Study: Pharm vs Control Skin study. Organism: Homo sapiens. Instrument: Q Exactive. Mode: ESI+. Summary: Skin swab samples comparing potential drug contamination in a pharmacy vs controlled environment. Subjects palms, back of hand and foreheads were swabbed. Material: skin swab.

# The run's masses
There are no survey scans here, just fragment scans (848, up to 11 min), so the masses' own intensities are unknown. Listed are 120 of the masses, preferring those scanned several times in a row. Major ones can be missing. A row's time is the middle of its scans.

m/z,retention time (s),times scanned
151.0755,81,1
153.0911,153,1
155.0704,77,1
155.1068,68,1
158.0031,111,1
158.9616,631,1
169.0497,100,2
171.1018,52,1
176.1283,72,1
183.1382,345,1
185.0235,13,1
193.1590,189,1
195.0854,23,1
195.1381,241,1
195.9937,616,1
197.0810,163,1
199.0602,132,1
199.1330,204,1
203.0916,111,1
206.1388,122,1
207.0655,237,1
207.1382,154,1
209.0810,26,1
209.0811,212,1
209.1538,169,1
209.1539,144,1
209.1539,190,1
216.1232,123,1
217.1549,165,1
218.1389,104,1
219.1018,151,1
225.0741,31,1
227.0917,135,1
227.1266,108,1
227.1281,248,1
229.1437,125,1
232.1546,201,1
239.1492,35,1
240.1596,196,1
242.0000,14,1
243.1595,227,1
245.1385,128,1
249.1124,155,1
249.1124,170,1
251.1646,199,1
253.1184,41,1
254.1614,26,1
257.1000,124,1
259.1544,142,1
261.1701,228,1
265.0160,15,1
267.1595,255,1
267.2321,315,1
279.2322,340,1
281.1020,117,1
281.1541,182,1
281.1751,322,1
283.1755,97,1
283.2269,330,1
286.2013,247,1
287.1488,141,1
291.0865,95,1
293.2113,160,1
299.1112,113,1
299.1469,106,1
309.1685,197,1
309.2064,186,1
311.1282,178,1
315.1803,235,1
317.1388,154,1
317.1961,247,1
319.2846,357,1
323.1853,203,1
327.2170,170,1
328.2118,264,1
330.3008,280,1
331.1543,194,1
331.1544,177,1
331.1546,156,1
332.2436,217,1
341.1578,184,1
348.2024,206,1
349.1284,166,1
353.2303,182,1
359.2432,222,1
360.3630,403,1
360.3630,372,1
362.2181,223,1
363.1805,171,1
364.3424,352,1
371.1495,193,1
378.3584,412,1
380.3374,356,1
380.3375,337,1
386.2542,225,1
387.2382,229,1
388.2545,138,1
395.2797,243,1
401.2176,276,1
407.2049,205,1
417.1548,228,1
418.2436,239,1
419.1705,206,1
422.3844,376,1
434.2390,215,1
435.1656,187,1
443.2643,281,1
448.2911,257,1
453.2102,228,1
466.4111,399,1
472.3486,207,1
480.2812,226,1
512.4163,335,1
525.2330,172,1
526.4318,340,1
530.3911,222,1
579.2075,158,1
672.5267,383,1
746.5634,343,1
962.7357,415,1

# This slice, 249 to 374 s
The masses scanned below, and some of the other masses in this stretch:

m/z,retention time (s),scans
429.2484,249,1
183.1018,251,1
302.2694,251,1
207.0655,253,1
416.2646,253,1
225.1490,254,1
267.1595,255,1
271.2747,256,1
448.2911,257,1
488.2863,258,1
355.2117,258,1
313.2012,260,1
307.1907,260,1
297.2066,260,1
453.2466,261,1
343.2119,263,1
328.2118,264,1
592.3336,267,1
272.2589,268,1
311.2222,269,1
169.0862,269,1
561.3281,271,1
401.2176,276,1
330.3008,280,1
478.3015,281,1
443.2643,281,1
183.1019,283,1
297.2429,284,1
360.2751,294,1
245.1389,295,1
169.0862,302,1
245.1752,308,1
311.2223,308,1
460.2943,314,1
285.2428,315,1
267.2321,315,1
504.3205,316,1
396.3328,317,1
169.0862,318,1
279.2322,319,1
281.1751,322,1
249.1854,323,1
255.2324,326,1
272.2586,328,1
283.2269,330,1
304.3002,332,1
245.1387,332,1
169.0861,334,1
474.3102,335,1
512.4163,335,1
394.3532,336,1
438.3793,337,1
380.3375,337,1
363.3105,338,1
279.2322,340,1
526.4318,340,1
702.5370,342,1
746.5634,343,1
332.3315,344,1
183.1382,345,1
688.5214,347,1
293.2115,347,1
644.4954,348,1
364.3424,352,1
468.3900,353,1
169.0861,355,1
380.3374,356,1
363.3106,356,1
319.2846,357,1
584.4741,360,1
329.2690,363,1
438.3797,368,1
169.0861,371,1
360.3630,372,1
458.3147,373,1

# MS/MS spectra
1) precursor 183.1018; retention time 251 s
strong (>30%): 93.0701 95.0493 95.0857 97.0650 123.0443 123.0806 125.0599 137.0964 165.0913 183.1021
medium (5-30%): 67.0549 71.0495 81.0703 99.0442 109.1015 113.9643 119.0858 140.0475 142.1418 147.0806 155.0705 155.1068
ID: Ion formula C10H15O3+; adduct and structure open.
Fragment ions: 67.0549: C5H7+ (C5H8O3 lost); 71.0495: C4H7O+ (C6H8O2 lost); 81.0703: C6H9+ (C4H6O3 lost); 93.0701: C7H9+ (C3H6O3 lost); 95.0493: C6H7O+ (C4H8O2 lost); 95.0857: C7H11+ (C3H4O3 lost); 97.0650: C6H9O+ (C4H6O2 lost); 99.0442: C5H7O2+ (C5H8O lost); 109.1015: C8H13+ (C2H2O3 lost); 119.0858: C9H11+ (CH2O2 + H2O lost); 123.0443: C7H7O2+ (C3H8O lost); 123.0806: C8H11O+ (C2H4O2 lost); 125.0599: C7H9O2+ (C3H6O lost); 137.0964: C9H13O+ (CH2O2 lost); 147.0806: C10H11O+ (2 H2O lost); 155.0705: C8H11O3+ (C2H4 lost); 155.1068: C9H15O2+ (CO lost); 165.0913: C10H13O2+ (H2O lost); 183.1021: C10H15O3+ precursor

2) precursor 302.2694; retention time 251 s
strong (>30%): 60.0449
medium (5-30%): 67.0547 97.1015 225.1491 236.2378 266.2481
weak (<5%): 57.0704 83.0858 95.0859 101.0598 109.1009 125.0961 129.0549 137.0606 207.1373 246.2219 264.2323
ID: C17H36NO3+; most likely C17H35NO3 as [M+H]+. No structure assigned.
Ranked candidates for C17H35NO3 [M+H]+: 2-dodecyl-5-(hydroxymethyl)pyrrolidine-3,4-diol, CCCCCCCCCCCCC1NC(CO)C(O)C1O (0.08); CCC(O)CCCCCCCCC1CCC(O)C(CO)N1 (in silico) (0.07); 2-(hydroxymethyl)-6-undecylpiperidine-3,4-diol, CCCCCCCCCCCC1CC(O)C(O)C(CO)N1 (0.04); other (0.81)
Fragment ions: 60.0449: C2H6NO+; 67.0547: C5H7+; 97.1015: C7H13+; 236.2378: C16H30N+; 266.2481: C17H32NO+ (2 H2O lost)

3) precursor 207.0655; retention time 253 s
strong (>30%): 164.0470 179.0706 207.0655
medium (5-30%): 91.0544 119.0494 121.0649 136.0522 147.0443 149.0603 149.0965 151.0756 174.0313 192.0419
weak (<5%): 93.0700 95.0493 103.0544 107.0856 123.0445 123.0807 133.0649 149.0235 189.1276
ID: C11H11O4+; most likely C11H10O4 as [M+H]+. No structure assigned.
Fragment ions: 91.0544: C7H7+ (C4H4O4 lost); 93.0700: C7H9+ (C4H2O4 lost); 95.0493: C6H7O+ (C5H4O3 lost); 103.0544: C8H7+ (C3H4O4 lost); 107.0856: C8H11+ (C3O4 lost); 119.0494: C8H7O+ (C3H4O3 lost); 121.0649: C8H9O+ (C3H2O3 lost); 123.0445: C7H7O2+ (C4H4O2 lost); 123.0807: C8H11O+ (C3O3 lost); 133.0649: C9H9O+ (C2H2O3 lost); 136.0522: C8H8O2+•; 147.0443: C9H7O2+ (C2H4O2 lost); 149.0235: C8H5O3+ (C3H6O lost); 149.0603: C9H9O2+ (C2H2O2 lost); 151.0756: C9H11O2+ (C2O2 lost); 164.0470: C9H8O3+•; 174.0313: C10H6O3+•; 179.0706: C10H11O3+ (CO lost); 192.0419: C10H8O4+•; 207.0655: C11H11O4+ precursor

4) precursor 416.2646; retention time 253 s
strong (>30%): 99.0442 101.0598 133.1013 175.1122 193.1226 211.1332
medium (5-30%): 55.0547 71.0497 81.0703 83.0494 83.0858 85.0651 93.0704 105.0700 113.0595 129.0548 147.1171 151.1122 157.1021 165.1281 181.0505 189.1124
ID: C21H38NO7+; most likely C21H34O7 as [M+NH4]+. No structure assigned.
Fragment ions: 55.0547: C4H7+; 71.0497: C4H7O+; 81.0703: C6H9+; 83.0494: C5H7O+; 83.0858: C6H11+; 85.0651: C5H9O+; 93.0704: C7H9+; 99.0442: C5H7O2+; 101.0598: C5H9O2+; 105.0700: C8H9+; 113.0595: C6H9O2+; 129.0548: C6H9O3+; 133.1013: C10H13+; 147.1171: C11H15+; 151.1122: C10H15O+; 157.1021: C12H13+; 165.1281: C11H17O+; 175.1122: C12H15O+; 181.0505: C9H9O4+; 189.1124: C9H17O4+; 193.1226: C12H17O2+; 211.1332: C12H19O3+

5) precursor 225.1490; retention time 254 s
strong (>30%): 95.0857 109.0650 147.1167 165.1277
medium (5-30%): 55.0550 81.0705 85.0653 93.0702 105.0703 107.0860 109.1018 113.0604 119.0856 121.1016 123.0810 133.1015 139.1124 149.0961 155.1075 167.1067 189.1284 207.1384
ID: Ion formula C13H21O3+; adduct and structure open.
Fragment ions: 55.0550: C4H7+ (C9H14O3 lost); 81.0705: C6H9+ (C7H12O3 lost); 85.0653: C5H9O+ (C8H12O2 lost); 93.0702: C7H9+ (C6H12O3 lost); 95.0857: C7H11+ (C6H10O3 lost); 105.0703: C8H9+ (C5H12O3 lost); 107.0860: C8H11+ (C5H10O3 lost); 109.0650: C7H9O+ (C6H12O2 lost); 109.1018: C8H13+ (C5H8O3 lost); 113.0604: C6H9O2+ (C7H12O lost); 119.0856: C9H11+ (C4H10O3 lost); 121.1016: C9H13+ (C4H8O3 lost); 123.0810: C8H11O+ (C5H10O2 lost); 133.1015: C10H13+ (C3H8O3 lost); 139.1124: C9H15O+ (C4H6O2 lost); 147.1167: C11H15+ (C2H6O3 lost); 149.0961: C10H13O+ (C3H8O2 lost); 155.1075: C9H15O2+ (C4H6O lost); 165.1277: C11H17O+ (C2H4O2 lost); 167.1067: C10H15O2+ (C3H6O lost); 189.1284: C13H17O+ (2 H2O lost); 207.1384: C13H19O2+ (H2O lost)

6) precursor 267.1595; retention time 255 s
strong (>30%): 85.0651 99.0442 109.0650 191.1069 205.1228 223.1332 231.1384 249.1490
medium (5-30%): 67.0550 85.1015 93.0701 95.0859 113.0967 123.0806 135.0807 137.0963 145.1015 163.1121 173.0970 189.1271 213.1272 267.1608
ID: Ion formula C15H23O4+; adduct and structure open.
Fragment ions: 67.0550: C5H7+; 85.0651: C5H9O+ (C10H14O3 lost); 85.1015: C6H13+ (C9H10O4 lost); 93.0701: C7H9+ (C8H14O4 lost); 95.0859: C7H11+ (C8H12O4 lost); 99.0442: C5H7O2+ (C10H16O2 lost); 109.0650: C7H9O+ (C8H14O3 lost); 113.0967: C7H13O+ (C8H10O3 lost); 123.0806: C8H11O+ (C7H12O3 lost); 135.0807: C9H11O+ (C6H12O3 lost); 137.0963: C9H13O+ (C6H10O3 lost); 145.1015: C11H13+ (C4H10O4 lost); 163.1121: C11H15O+ (C4H8O3 lost); 173.0970: C12H13O+; 189.1271: C13H17O+ (C2H6O3 lost); 191.1069: C12H15O2+ (C3H8O2 lost); 205.1228: C13H17O2+ (C2H6O2 lost); 213.1272: C15H17O+ (3 H2O lost); 223.1332: C13H19O3+ (C2H4O lost); 231.1384: C15H19O2+ (2 H2O lost); 249.1490: C15H21O3+ (H2O lost); 267.1608: C15H23O4+ precursor

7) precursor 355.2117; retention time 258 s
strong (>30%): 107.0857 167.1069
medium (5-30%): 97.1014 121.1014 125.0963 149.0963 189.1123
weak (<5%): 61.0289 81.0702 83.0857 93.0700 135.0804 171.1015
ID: C19H31O6+; most likely C19H30O6 as [M+H]+. No structure assigned.
Fragment ions: 93.0700: C7H9+; 97.1014: C7H13+; 107.0857: C8H11+; 121.1014: C9H13+; 125.0963: C8H13O+; 149.0963: C10H13O+; 167.1069: C10H15O2+ (C9H16O4 lost); 171.1015: C9H15O3+ (C10H16O3 lost); 189.1123: C9H17O4+ (C10H14O2 lost)

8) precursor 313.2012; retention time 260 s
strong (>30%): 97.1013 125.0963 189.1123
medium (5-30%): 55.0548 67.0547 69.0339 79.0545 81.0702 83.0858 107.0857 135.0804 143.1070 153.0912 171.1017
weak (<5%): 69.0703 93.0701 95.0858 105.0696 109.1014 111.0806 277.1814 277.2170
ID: Tentative composition C17H29O5+.
Fragment ions: 55.0548: C4H7+; 67.0547: C5H7+; 69.0339: C4H5O+; 69.0703: C5H9+; 79.0545: C6H7+; 81.0702: C6H9+; 83.0858: C6H11+; 97.1013: C7H13+; 107.0857: C8H11+; 111.0806: C7H11O+; 125.0963: C8H13O+ (C9H16O4 lost); 135.0804: C9H11O+ (C8H18O4 lost); 143.1070: C8H15O2+ (C9H14O3 lost); 153.0912: C9H13O2+ (C8H16O3 lost); 171.1017: C9H15O3+ (C8H14O2 lost); 189.1123: C9H17O4+ (C8H12O lost)

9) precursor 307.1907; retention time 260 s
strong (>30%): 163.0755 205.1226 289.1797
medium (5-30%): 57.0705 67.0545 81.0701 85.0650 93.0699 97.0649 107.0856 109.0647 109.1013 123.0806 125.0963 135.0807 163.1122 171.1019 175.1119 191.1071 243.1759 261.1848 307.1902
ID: Ion formula C18H27O4+; adduct and structure open.
Fragment ions: 57.0705: C4H9+; 67.0545: C5H7+; 81.0701: C6H9+; 85.0650: C5H9O+; 93.0699: C7H9+; 97.0649: C6H9O+; 107.0856: C8H11+; 109.0647: C7H9O+ (C11H18O3 lost); 109.1013: C8H13+ (C10H14O4 lost); 123.0806: C8H11O+ (C10H16O3 lost); 125.0963: C8H13O+ (C10H14O3 lost); 135.0807: C9H11O+ (C9H16O3 lost); 163.0755: C10H11O2+ (C8H16O2 lost); 163.1122: C11H15O+ (C7H12O3 lost); 171.1019: C9H15O3+ (C9H12O lost); 175.1119: C12H15O+ (C6H12O3 lost); 191.1071: C12H15O2+ (C6H12O2 lost); 205.1226: C13H17O2+ (C5H10O2 lost); 261.1848: C17H25O2+ (CH2O2 lost); 289.1797: C18H25O3+ (H2O lost); 307.1902: C18H27O4+ precursor

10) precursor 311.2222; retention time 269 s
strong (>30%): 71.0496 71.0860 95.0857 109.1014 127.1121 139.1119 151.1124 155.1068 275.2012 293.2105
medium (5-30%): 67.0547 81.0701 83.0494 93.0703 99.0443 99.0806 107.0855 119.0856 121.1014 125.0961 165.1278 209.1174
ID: Ion formula C18H31O4+; adduct and structure open.
Fragment ions: 67.0547: C5H7+; 71.0496: C4H7O+; 71.0860: C5H11+; 81.0701: C6H9+; 83.0494: C5H7O+; 93.0703: C7H9+; 95.0857: C7H11+; 99.0443: C5H7O2+; 99.0806: C6H11O+; 107.0855: C8H11+; 109.1014: C8H13+; 119.0856: C9H11+ (C9H20O4 lost); 121.1014: C9H13+ (C9H18O4 lost); 125.0961: C8H13O+ (C10H18O3 lost); 127.1121: C8H15O+ (C10H16O3 lost); 139.1119: C9H15O+ (C9H16O3 lost); 151.1124: C10H15O+ (C8H16O3 lost); 155.1068: C9H15O2+ (C9H16O2 lost); 165.1278: C11H17O+ (C7H14O3 lost); 209.1174: C12H17O3+ (C6H14O lost); 275.2012: C18H27O2+ (2 H2O lost)

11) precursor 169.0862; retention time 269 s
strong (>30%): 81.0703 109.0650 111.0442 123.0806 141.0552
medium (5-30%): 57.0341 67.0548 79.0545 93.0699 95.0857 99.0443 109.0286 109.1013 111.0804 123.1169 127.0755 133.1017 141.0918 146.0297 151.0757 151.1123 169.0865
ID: C9H13O3+; most likely C9H12O3 as [M+H]+. No structure assigned.
Ranked candidates for C9H12O3 [M+H]+: 3-methyl-2-(3-oxobutyl)-2H-furan-5-one, CC(=O)CCC1OC(=O)C=C1C (0.24); CC(=O)CCC1=C(C)COC1=O (in silico) (0.08); 3,5-dimethyl-5-(2-oxopropyl)furan-2-one, CC(=O)CC1(C)C=C(C)C(=O)O1 (0.05); 2-(3-oxobutyl)cyclopentane-1,3-dione, CC(=O)CCC1C(=O)CCC1=O (0.03); other (0.60)
Fragment ions: 57.0341: C3H5O+ (C6H8O2 lost); 67.0548: C5H7+ (C4H6O3 lost); 79.0545: C6H7+ (C3H6O3 lost); 81.0703: C6H9+ (C3H4O3 lost); 93.0699: C7H9+ (C2H4O3 lost); 95.0857: C7H11+ (C2H2O3 lost); 99.0443: C5H7O2+ (C4H6O lost); 109.0286: C6H5O2+ (C3H8O lost); 109.0650: C7H9O+ (C2H4O2 lost); 111.0442: C6H7O2+ (C3H6O lost); 111.0804: C7H11O+ (C2H2O2 lost); 123.0806: C8H11O+ (CH2O2 lost); 127.0755: C7H11O2+ (C2H2O lost); 141.0552: C7H9O3+ (C2H4 lost); 141.0918: C8H13O2+ (CO lost); 151.0757: C9H11O2+ (H2O lost); 169.0865: C9H13O3+ precursor

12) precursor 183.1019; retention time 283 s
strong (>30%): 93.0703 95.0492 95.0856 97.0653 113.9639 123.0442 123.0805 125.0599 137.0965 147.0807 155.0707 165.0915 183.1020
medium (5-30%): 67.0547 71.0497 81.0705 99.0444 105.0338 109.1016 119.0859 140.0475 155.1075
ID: Ion formula C10H15O3+; adduct and structure open.
Fragment ions: 67.0547: C5H7+ (C5H8O3 lost); 71.0497: C4H7O+ (C6H8O2 lost); 81.0705: C6H9+ (C4H6O3 lost); 93.0703: C7H9+ (C3H6O3 lost); 95.0492: C6H7O+ (C4H8O2 lost); 95.0856: C7H11+ (C3H4O3 lost); 97.0653: C6H9O+ (C4H6O2 lost); 99.0444: C5H7O2+ (C5H8O lost); 105.0338: C7H5O+; 109.1016: C8H13+ (C2H2O3 lost); 119.0859: C9H11+ (CH2O2 + H2O lost); 123.0442: C7H7O2+ (C3H8O lost); 123.0805: C8H11O+ (C2H4O2 lost); 125.0599: C7H9O2+ (C3H6O lost); 137.0965: C9H13O+ (CH2O2 lost); 140.0475: C7H8O3+•; 147.0807: C10H11O+ (2 H2O lost); 155.0707: C8H11O3+ (C2H4 lost); 155.1075: C9H15O2+ (CO lost); 165.0915: C10H13O2+ (H2O lost); 183.1020: C10H15O3+ precursor

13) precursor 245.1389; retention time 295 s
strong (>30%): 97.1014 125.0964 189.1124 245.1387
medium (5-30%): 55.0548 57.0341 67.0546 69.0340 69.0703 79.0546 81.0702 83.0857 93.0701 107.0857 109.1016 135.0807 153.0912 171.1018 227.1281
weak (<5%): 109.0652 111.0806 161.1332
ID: Ion formula C12H21O5+; adduct and structure open.
Fragment ions: 55.0548: C4H7+ (C8H14O5 lost); 57.0341: C3H5O+ (C9H16O4 lost); 67.0546: C5H7+ (C7H14O5 lost); 69.0340: C4H5O+ (C8H16O4 lost); 69.0703: C5H9+ (C7H12O5 lost); 79.0546: C6H7+ (C6H14O5 lost); 81.0702: C6H9+ (C6H12O5 lost); 83.0857: C6H11+ (C6H10O5 lost); 93.0701: C7H9+ (C5H12O5 lost); 97.1014: C7H13+ (C5H8O5 lost); 107.0857: C8H11+ (C4H10O5 lost); 109.1016: C8H13+ (C4H8O5 lost); 111.0806: C7H11O+ (C5H10O4 lost); 125.0964: C8H13O+ (C4H8O4 lost); 135.0807: C9H11O+; 153.0912: C9H13O2+ (C3H8O3 lost); 171.1018: C9H15O3+ (C3H6O2 lost); 189.1124: C9H17O4+ (C3H4O lost); 227.1281: C12H19O4+ (H2O lost); 245.1387: C12H21O5+ precursor

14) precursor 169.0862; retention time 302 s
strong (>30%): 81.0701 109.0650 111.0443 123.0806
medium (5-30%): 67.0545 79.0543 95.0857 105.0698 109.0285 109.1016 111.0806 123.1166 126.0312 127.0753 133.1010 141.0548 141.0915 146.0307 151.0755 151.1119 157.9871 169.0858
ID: C9H13O3+; most likely C9H12O3 as [M+H]+. No structure assigned.
Ranked candidates for C9H12O3 [M+H]+: 3-methyl-2-(3-oxobutyl)-2H-furan-5-one, CC(=O)CCC1OC(=O)C=C1C (0.24); CC(=O)CCC1=C(C)COC1=O (in silico) (0.08); 3,5-dimethyl-5-(2-oxopropyl)furan-2-one, CC(=O)CC1(C)C=C(C)C(=O)O1 (0.05); 2-(3-oxobutyl)cyclopentane-1,3-dione, CC(=O)CCC1C(=O)CCC1=O (0.03); other (0.60)
Fragment ions: 67.0545: C5H7+ (C4H6O3 lost); 79.0543: C6H7+ (C3H6O3 lost); 81.0701: C6H9+ (C3H4O3 lost); 95.0857: C7H11+ (C2H2O3 lost); 105.0698: C8H9+ (CH2O2 + H2O lost); 109.0285: C6H5O2+ (C3H8O lost); 109.0650: C7H9O+ (C2H4O2 lost); 111.0443: C6H7O2+ (C3H6O lost); 111.0806: C7H11O+ (C2H2O2 lost); 123.0806: C8H11O+ (CH2O2 lost); 127.0753: C7H11O2+ (C2H2O lost); 141.0548: C7H9O3+ (C2H4 lost); 141.0915: C8H13O2+ (CO lost); 151.0755: C9H11O2+ (H2O lost); 169.0858: C9H13O3+ precursor

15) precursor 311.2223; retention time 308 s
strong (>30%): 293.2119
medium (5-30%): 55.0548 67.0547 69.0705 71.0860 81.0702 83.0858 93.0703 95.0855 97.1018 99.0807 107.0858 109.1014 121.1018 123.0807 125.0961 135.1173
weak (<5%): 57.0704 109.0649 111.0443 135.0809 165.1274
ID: Ion formula C18H31O4+; adduct and structure open.
Fragment ions: 55.0548: C4H7+; 57.0704: C4H9+; 67.0547: C5H7+; 69.0705: C5H9+; 71.0860: C5H11+; 81.0702: C6H9+; 83.0858: C6H11+; 93.0703: C7H9+; 95.0855: C7H11+; 97.1018: C7H13+; 99.0807: C6H11O+; 107.0858: C8H11+; 109.0649: C7H9O+; 109.1014: C8H13+; 111.0443: C6H7O2+; 121.1018: C9H13+ (C9H18O4 lost); 123.0807: C8H11O+ (C10H20O3 lost); 125.0961: C8H13O+ (C10H18O3 lost); 135.0809: C9H11O+ (C9H20O3 lost); 135.1173: C10H15+ (C8H16O4 lost); 165.1274: C11H17O+ (C7H14O3 lost); 293.2119: C18H29O3+ (H2O lost)

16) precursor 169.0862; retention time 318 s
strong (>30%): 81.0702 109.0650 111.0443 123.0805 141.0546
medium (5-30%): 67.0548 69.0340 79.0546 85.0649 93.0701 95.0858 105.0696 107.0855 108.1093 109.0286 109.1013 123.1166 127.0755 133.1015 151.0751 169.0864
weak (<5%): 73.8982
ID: C9H13O3+; most likely C9H12O3 as [M+H]+. No structure assigned.
Ranked candidates for C9H12O3 [M+H]+: 3-methyl-2-(3-oxobutyl)-2H-furan-5-one, CC(=O)CCC1OC(=O)C=C1C (0.24); CC(=O)CCC1=C(C)COC1=O (in silico) (0.08); 3,5-dimethyl-5-(2-oxopropyl)furan-2-one, CC(=O)CC1(C)C=C(C)C(=O)O1 (0.05); 2-(3-oxobutyl)cyclopentane-1,3-dione, CC(=O)CCC1C(=O)CCC1=O (0.03); other (0.60)
Fragment ions: 67.0548: C5H7+ (C4H6O3 lost); 69.0340: C4H5O+ (C5H8O2 lost); 79.0546: C6H7+ (C3H6O3 lost); 81.0702: C6H9+ (C3H4O3 lost); 85.0649: C5H9O+ (C4H4O2 lost); 93.0701: C7H9+ (C2H4O3 lost); 95.0858: C7H11+ (C2H2O3 lost); 105.0696: C8H9+ (CH2O2 + H2O lost); 107.0855: C8H11+ (CH2O3 lost); 109.0286: C6H5O2+ (C3H8O lost); 109.0650: C7H9O+ (C2H4O2 lost); 111.0443: C6H7O2+ (C3H6O lost); 123.0805: C8H11O+ (CH2O2 lost); 127.0755: C7H11O2+ (C2H2O lost); 141.0546: C7H9O3+ (C2H4 lost); 151.0751: C9H11O2+ (H2O lost); 169.0864: C9H13O3+ precursor

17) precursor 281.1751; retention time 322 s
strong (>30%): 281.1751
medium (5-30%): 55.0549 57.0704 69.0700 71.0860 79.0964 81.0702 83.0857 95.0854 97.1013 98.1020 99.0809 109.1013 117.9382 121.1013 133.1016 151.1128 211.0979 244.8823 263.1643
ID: Ion formula C16H25O4+; adduct and structure open.
Ranked candidates for C16H24O4 [M+H]+: 2,5-dihydroxy-3,6-dipentylcyclohexa-2,5-diene-1,4-dione, CCCCCC1=C(O)C(=O)C(CCCCC)=C(O)C1=O (0.08); bis[(Z)-hex-2-enyl] (E)-but-2-enedioate, CCCC=CCOC(=O)C=CC(=O)OCC=CCCC (0.03); other (0.89)
Fragment ions: 55.0549: C4H7+; 57.0704: C4H9+; 69.0700: C5H9+; 71.0860: C5H11+; 81.0702: C6H9+; 83.0857: C6H11+ (C10H14O4 lost); 95.0854: C7H11+ (C9H14O4 lost); 97.1013: C7H13+ (C9H12O4 lost); 99.0809: C6H11O+ (C10H14O3 lost); 109.1013: C8H13+ (C8H12O4 lost); 121.1013: C9H13+ (C7H12O4 lost); 133.1016: C10H13+ (C6H12O4 lost); 151.1128: C10H15O+ (C6H10O3 lost); 263.1643: C16H23O3+ (H2O lost); 281.1751: C16H25O4+ precursor

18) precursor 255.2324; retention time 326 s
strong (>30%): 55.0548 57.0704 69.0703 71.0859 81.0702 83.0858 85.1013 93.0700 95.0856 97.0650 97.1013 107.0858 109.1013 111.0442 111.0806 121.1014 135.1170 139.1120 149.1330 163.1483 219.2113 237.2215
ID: Ion formula C16H31O2+; adduct and structure open. Class: Fatty Acyls.
Fragment ions: 55.0548: C4H7+; 57.0704: C4H9+ (C12H22O2 lost); 69.0703: C5H9+ (C11H22O2 lost); 71.0859: C5H11+ (C11H20O2 lost); 81.0702: C6H9+ (C10H22O2 lost); 83.0858: C6H11+ (C10H20O2 lost); 85.1013: C6H13+ (C10H18O2 lost); 93.0700: C7H9+; 95.0856: C7H11+ (C9H20O2 lost); 97.0650: C6H9O+ (C10H22O lost); 97.1013: C7H13+ (C9H18O2 lost); 107.0858: C8H11+; 109.1013: C8H13+ (C8H18O2 lost); 111.0806: C7H11O+ (C9H20O lost); 121.1014: C9H13+; 135.1170: C10H15+; 139.1120: C9H15O+ (C7H16O lost); 219.2113: C16H27+ (2 H2O lost); 237.2215: C16H29O+ (H2O lost)

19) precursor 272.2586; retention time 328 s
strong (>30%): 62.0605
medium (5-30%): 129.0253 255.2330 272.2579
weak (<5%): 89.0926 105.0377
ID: Level 3: NAE 14:0 | C16H33NO2 | [M+H]+. Branching and the place of the chain on the backbone are not determined.
Fragment ions: 62.0605: C2H8NO+; 255.2330: C16H31O2+ (NH3 lost); 272.2579: C16H34NO2+ precursor

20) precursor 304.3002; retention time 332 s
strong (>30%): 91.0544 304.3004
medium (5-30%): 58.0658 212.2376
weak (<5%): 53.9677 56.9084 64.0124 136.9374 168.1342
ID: [M]+ of C21H38N: Benzododecinium, CCCCCCCCCCCC[N+](C)(C)Cc1ccccc1, or an isomer much like it. Class: Benzene and substituted derivatives.
Fragment ions: 58.0658: C3H8N+; 91.0544: C7H7+; 212.2376: C14H30N+ (C7H8 lost); 304.3004: C21H38N+ precursor

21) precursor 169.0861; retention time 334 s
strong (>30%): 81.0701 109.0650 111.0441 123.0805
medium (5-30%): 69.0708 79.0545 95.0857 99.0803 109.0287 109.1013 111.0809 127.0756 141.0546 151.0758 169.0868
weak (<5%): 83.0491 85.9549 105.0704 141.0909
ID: C9H13O3+; most likely C9H12O3 as [M+H]+. No structure assigned.
Ranked candidates for C9H12O3 [M+H]+: 3-methyl-2-(3-oxobutyl)-2H-furan-5-one, CC(=O)CCC1OC(=O)C=C1C (0.24); CC(=O)CCC1=C(C)COC1=O (in silico) (0.08); 3,5-dimethyl-5-(2-oxopropyl)furan-2-one, CC(=O)CC1(C)C=C(C)C(=O)O1 (0.05); 2-(3-oxobutyl)cyclopentane-1,3-dione, CC(=O)CCC1C(=O)CCC1=O (0.03); other (0.60)
Fragment ions: 69.0708: C5H9+ (C4H4O3 lost); 79.0545: C6H7+ (C3H6O3 lost); 81.0701: C6H9+ (C3H4O3 lost); 83.0491: C5H7O+ (C4H6O2 lost); 95.0857: C7H11+ (C2H2O3 lost); 99.0803: C6H11O+ (C3H2O2 lost); 105.0704: C8H9+ (CH2O2 + H2O lost); 109.0287: C6H5O2+ (C3H8O lost); 109.0650: C7H9O+ (C2H4O2 lost); 111.0441: C6H7O2+ (C3H6O lost); 111.0809: C7H11O+ (C2H2O2 lost); 123.0805: C8H11O+ (CH2O2 lost); 127.0756: C7H11O2+ (C2H2O lost); 141.0546: C7H9O3+ (C2H4 lost); 141.0909: C8H13O2+ (CO lost); 151.0758: C9H11O2+ (H2O lost); 169.0868: C9H13O3+ precursor

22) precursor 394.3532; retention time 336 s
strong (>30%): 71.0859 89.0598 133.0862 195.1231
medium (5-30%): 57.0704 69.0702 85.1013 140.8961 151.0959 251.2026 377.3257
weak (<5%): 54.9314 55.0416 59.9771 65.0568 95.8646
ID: C21H48NO5+; most likely C21H44O5 as [M+NH4]+. No structure assigned. Class: Organooxygen compounds.
Fragment ions: 57.0704: C4H9+; 69.0702: C5H9+; 71.0859: C5H11+; 85.1013: C6H13+; 151.0959: C6H15O4+; 195.1231: C8H19O5+ (C13H29N lost); 377.3257: C21H45O5+ (NH3 lost)

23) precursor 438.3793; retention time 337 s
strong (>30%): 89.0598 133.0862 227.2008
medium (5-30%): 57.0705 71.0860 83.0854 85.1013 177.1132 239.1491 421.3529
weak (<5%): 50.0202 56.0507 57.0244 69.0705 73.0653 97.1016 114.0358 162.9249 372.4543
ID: C23H52NO6+; most likely C23H48O6 as [M+NH4]+. No structure assigned. Class: Organooxygen compounds.
Fragment ions: 57.0705: C4H9+; 69.0705: C5H9+; 71.0860: C5H11+; 73.0653: C4H9O+; 83.0854: C6H11+; 85.1013: C6H13+; 97.1016: C7H13+; 227.2008: C14H27O2+; 239.1491: C10H23O6+ (C13H29N lost); 421.3529: C23H49O6+ (NH3 lost)

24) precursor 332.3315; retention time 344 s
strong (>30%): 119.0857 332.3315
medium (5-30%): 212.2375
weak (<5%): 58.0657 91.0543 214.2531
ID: Ion formula C23H42N+; adduct and structure open. Class: Benzene and substituted derivatives.
Fragment ions: 58.0657: C3H8N+; 119.0857: C9H11+; 212.2375: C14H30N+ (C9H12 lost); 332.3315: C23H42N+ precursor

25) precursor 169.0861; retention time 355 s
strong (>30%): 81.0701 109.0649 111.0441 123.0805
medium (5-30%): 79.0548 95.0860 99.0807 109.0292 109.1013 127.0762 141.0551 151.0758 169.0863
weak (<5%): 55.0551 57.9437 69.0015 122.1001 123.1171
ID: C9H13O3+; most likely C9H12O3 as [M+H]+. No structure assigned.
Ranked candidates for C9H12O3 [M+H]+: 3-methyl-2-(3-oxobutyl)-2H-furan-5-one, CC(=O)CCC1OC(=O)C=C1C (0.24); CC(=O)CCC1=C(C)COC1=O (in silico) (0.08); 3,5-dimethyl-5-(2-oxopropyl)furan-2-one, CC(=O)CC1(C)C=C(C)C(=O)O1 (0.05); 2-(3-oxobutyl)cyclopentane-1,3-dione, CC(=O)CCC1C(=O)CCC1=O (0.03); other (0.60)
Fragment ions: 79.0548: C6H7+ (C3H6O3 lost); 81.0701: C6H9+ (C3H4O3 lost); 95.0860: C7H11+ (C2H2O3 lost); 99.0807: C6H11O+ (C3H2O2 lost); 109.0292: C6H5O2+ (C3H8O lost); 109.0649: C7H9O+ (C2H4O2 lost); 111.0441: C6H7O2+ (C3H6O lost); 123.0805: C8H11O+ (CH2O2 lost); 127.0762: C7H11O2+ (C2H2O lost); 141.0551: C7H9O3+ (C2H4 lost); 151.0758: C9H11O2+ (H2O lost); 169.0863: C9H13O3+ precursor

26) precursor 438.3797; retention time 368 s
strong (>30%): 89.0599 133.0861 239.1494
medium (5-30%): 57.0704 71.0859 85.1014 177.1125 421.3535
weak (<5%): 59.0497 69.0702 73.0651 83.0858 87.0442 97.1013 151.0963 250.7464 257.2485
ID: C23H52NO6+; most likely C23H48O6 as [M+NH4]+. No structure assigned. Class: Organooxygen compounds.
Fragment ions: 57.0704: C4H9+; 71.0859: C5H11+; 85.1014: C6H13+; 239.1494: C10H23O6+ (C13H29N lost); 421.3535: C23H49O6+ (NH3 lost)

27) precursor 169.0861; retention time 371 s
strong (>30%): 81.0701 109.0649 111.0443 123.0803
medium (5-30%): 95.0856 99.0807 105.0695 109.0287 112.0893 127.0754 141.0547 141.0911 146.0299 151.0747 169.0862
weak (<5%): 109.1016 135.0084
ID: C9H13O3+; most likely C9H12O3 as [M+H]+. No structure assigned.
Ranked candidates for C9H12O3 [M+H]+: 3-methyl-2-(3-oxobutyl)-2H-furan-5-one, CC(=O)CCC1OC(=O)C=C1C (0.24); CC(=O)CCC1=C(C)COC1=O (in silico) (0.08); 3,5-dimethyl-5-(2-oxopropyl)furan-2-one, CC(=O)CC1(C)C=C(C)C(=O)O1 (0.05); 2-(3-oxobutyl)cyclopentane-1,3-dione, CC(=O)CCC1C(=O)CCC1=O (0.03); other (0.60)
Fragment ions: 81.0701: C6H9+ (C3H4O3 lost); 95.0856: C7H11+ (C2H2O3 lost); 99.0807: C6H11O+ (C3H2O2 lost); 105.0695: C8H9+ (CH2O2 + H2O lost); 109.0287: C6H5O2+ (C3H8O lost); 109.0649: C7H9O+ (C2H4O2 lost); 111.0443: C6H7O2+ (C3H6O lost); 123.0803: C8H11O+ (CH2O2 lost); 127.0754: C7H11O2+ (C2H2O lost); 141.0547: C7H9O3+ (C2H4 lost); 141.0911: C8H13O2+ (CO lost); 151.0747: C9H11O2+ (H2O lost); 169.0862: C9H13O3+ precursor

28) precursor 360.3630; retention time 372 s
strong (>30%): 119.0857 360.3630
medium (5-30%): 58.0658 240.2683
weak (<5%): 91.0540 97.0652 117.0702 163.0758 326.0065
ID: Ion formula C25H46N+; adduct and structure open. Class: Benzene and substituted derivatives.
Fragment ions: 58.0658: C3H8N+; 119.0857: C9H11+; 240.2683: C16H34N+ (C9H12 lost); 360.3630: C25H46N+ precursor

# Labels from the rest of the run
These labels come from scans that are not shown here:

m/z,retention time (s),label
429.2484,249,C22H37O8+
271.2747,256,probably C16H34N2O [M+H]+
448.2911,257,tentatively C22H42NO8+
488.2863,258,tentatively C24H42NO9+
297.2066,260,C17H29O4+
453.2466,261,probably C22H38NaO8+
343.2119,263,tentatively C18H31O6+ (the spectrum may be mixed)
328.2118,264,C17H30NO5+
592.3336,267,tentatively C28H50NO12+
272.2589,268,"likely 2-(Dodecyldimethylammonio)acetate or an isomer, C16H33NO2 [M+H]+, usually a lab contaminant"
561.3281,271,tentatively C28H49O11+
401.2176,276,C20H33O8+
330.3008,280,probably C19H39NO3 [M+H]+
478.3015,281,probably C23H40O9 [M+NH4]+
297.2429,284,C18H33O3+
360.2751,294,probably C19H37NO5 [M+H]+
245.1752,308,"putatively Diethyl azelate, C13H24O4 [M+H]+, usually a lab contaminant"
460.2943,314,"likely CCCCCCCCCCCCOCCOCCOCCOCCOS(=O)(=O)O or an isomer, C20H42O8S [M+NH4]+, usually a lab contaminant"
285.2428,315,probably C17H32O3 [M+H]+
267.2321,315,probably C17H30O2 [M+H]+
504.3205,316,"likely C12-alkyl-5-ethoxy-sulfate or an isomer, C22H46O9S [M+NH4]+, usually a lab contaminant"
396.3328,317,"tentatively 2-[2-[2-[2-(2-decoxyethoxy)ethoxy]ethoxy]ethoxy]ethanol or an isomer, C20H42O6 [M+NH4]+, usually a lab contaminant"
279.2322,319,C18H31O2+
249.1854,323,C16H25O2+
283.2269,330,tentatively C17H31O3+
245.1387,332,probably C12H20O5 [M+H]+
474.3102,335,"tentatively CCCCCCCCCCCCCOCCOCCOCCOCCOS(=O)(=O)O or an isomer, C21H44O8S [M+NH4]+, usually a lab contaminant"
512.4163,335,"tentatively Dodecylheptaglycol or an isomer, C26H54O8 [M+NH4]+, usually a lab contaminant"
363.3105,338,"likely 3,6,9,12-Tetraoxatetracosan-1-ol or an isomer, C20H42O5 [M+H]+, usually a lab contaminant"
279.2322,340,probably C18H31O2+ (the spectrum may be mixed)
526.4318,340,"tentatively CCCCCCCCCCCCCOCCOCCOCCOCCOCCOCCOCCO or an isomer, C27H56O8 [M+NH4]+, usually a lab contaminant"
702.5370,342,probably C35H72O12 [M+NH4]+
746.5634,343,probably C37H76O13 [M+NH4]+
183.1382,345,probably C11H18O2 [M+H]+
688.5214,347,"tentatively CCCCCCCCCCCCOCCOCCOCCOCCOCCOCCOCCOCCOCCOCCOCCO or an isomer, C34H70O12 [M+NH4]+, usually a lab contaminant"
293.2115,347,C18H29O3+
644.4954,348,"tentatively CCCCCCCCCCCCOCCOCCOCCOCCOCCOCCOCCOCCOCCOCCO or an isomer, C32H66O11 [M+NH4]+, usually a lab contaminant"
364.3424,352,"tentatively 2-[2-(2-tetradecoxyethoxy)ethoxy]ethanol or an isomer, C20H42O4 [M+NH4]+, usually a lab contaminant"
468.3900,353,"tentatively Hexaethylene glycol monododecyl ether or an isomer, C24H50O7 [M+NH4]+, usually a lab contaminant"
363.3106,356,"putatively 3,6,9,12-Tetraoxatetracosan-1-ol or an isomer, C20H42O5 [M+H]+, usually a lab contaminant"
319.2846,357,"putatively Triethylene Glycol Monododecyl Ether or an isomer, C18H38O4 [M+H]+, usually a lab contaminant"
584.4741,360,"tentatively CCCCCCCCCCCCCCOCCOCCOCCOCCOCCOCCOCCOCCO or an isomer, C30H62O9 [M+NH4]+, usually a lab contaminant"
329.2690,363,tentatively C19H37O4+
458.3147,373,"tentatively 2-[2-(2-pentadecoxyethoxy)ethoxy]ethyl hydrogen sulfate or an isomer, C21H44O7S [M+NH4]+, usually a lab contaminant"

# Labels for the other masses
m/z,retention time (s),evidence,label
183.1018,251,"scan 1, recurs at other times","C10H15O3+ (perhaps background, or a peak's tail)"
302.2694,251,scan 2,probably C17H35NO3 [M+H]+
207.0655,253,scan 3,probably C11H10O4 [M+H]+
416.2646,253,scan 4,probably C21H34O7 [M+NH4]+
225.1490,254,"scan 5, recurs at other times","C13H21O3+ (perhaps background, or a peak's tail)"
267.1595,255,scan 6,C15H23O4+
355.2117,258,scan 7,probably C19H30O6 [M+H]+
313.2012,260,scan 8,tentatively C17H29O5+
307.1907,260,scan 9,C18H27O4+
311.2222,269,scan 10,C18H31O4+
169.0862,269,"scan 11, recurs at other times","probably C9H12O3 [M+H]+ (perhaps background, or a peak's tail)"
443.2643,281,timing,probably [M+H-H2O]+ of the molecule that gives 478.3015 (C23H40O9)
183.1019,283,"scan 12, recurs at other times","C10H15O3+ (perhaps background, or a peak's tail)"
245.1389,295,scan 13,C12H21O5+
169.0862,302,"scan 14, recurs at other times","probably C9H12O3 [M+H]+ (perhaps background, or a peak's tail)"
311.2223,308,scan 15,C18H31O4+
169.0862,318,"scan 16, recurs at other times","probably C9H12O3 [M+H]+ (perhaps background, or a peak's tail)"
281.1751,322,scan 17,C16H25O4+
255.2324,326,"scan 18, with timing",probably [M+H-NH3]+ of the molecule that gives 272.2586 (NAE 14:0)
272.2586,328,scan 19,"NAE 14:0, C16H33NO2 [M+H]+"
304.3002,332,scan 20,"Benzododecinium or an isomer, C21H38N [M]+, usually a lab contaminant"
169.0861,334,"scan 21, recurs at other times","probably C9H12O3 [M+H]+ (perhaps background, or a peak's tail)"
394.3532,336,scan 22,"probably C21H44O5 [M+NH4]+, in a PEG-type series, so probably a contaminant"
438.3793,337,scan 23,"probably C23H48O6 [M+NH4]+, in a PEG-type series, so probably a contaminant"
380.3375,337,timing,"probably [M+NH4]+ of the molecule that gives 363.3105 (likely 3,6,9,12-Tetraoxatetracosan-1-ol or an isomer), usually a lab contaminant"
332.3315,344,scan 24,C23H42N+
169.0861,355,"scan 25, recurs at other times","probably C9H12O3 [M+H]+ (perhaps background, or a peak's tail)"
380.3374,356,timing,"probably [M+NH4]+ of the molecule that gives 363.3106 (putatively 3,6,9,12-Tetraoxatetracosan-1-ol or an isomer), usually a lab contaminant"
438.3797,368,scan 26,"probably C23H48O6 [M+NH4]+, in a PEG-type series, so probably a contaminant"
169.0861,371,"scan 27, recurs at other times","probably C9H12O3 [M+H]+ (perhaps background, or a peak's tail)"
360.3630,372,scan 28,C25H46N+

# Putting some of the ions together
- At 281 s, 2 masses probably come from one molecule, C23H40O9: 478.3015 [M+NH4]+ and 443.2643 [M+H-H2O]+.
- At 328 s, 2 masses probably come from one molecule, NAE 14:0 (C16H33NO2): 272.2586 [M+H]+ and 255.2324 [M+H-NH3]+.
- At 338 s, 2 masses probably come from one molecule, likely 3,6,9,12-Tetraoxatetracosan-1-ol or an isomer (C20H42O5), usually a lab contaminant: 363.3105 [M+H]+ and 380.3375 [M+NH4]+.
- At 356 s, 2 masses probably come from one molecule, putatively 3,6,9,12-Tetraoxatetracosan-1-ol or an isomer (C20H42O5), usually a lab contaminant: 363.3106 [M+H]+ and 380.3374 [M+NH4]+.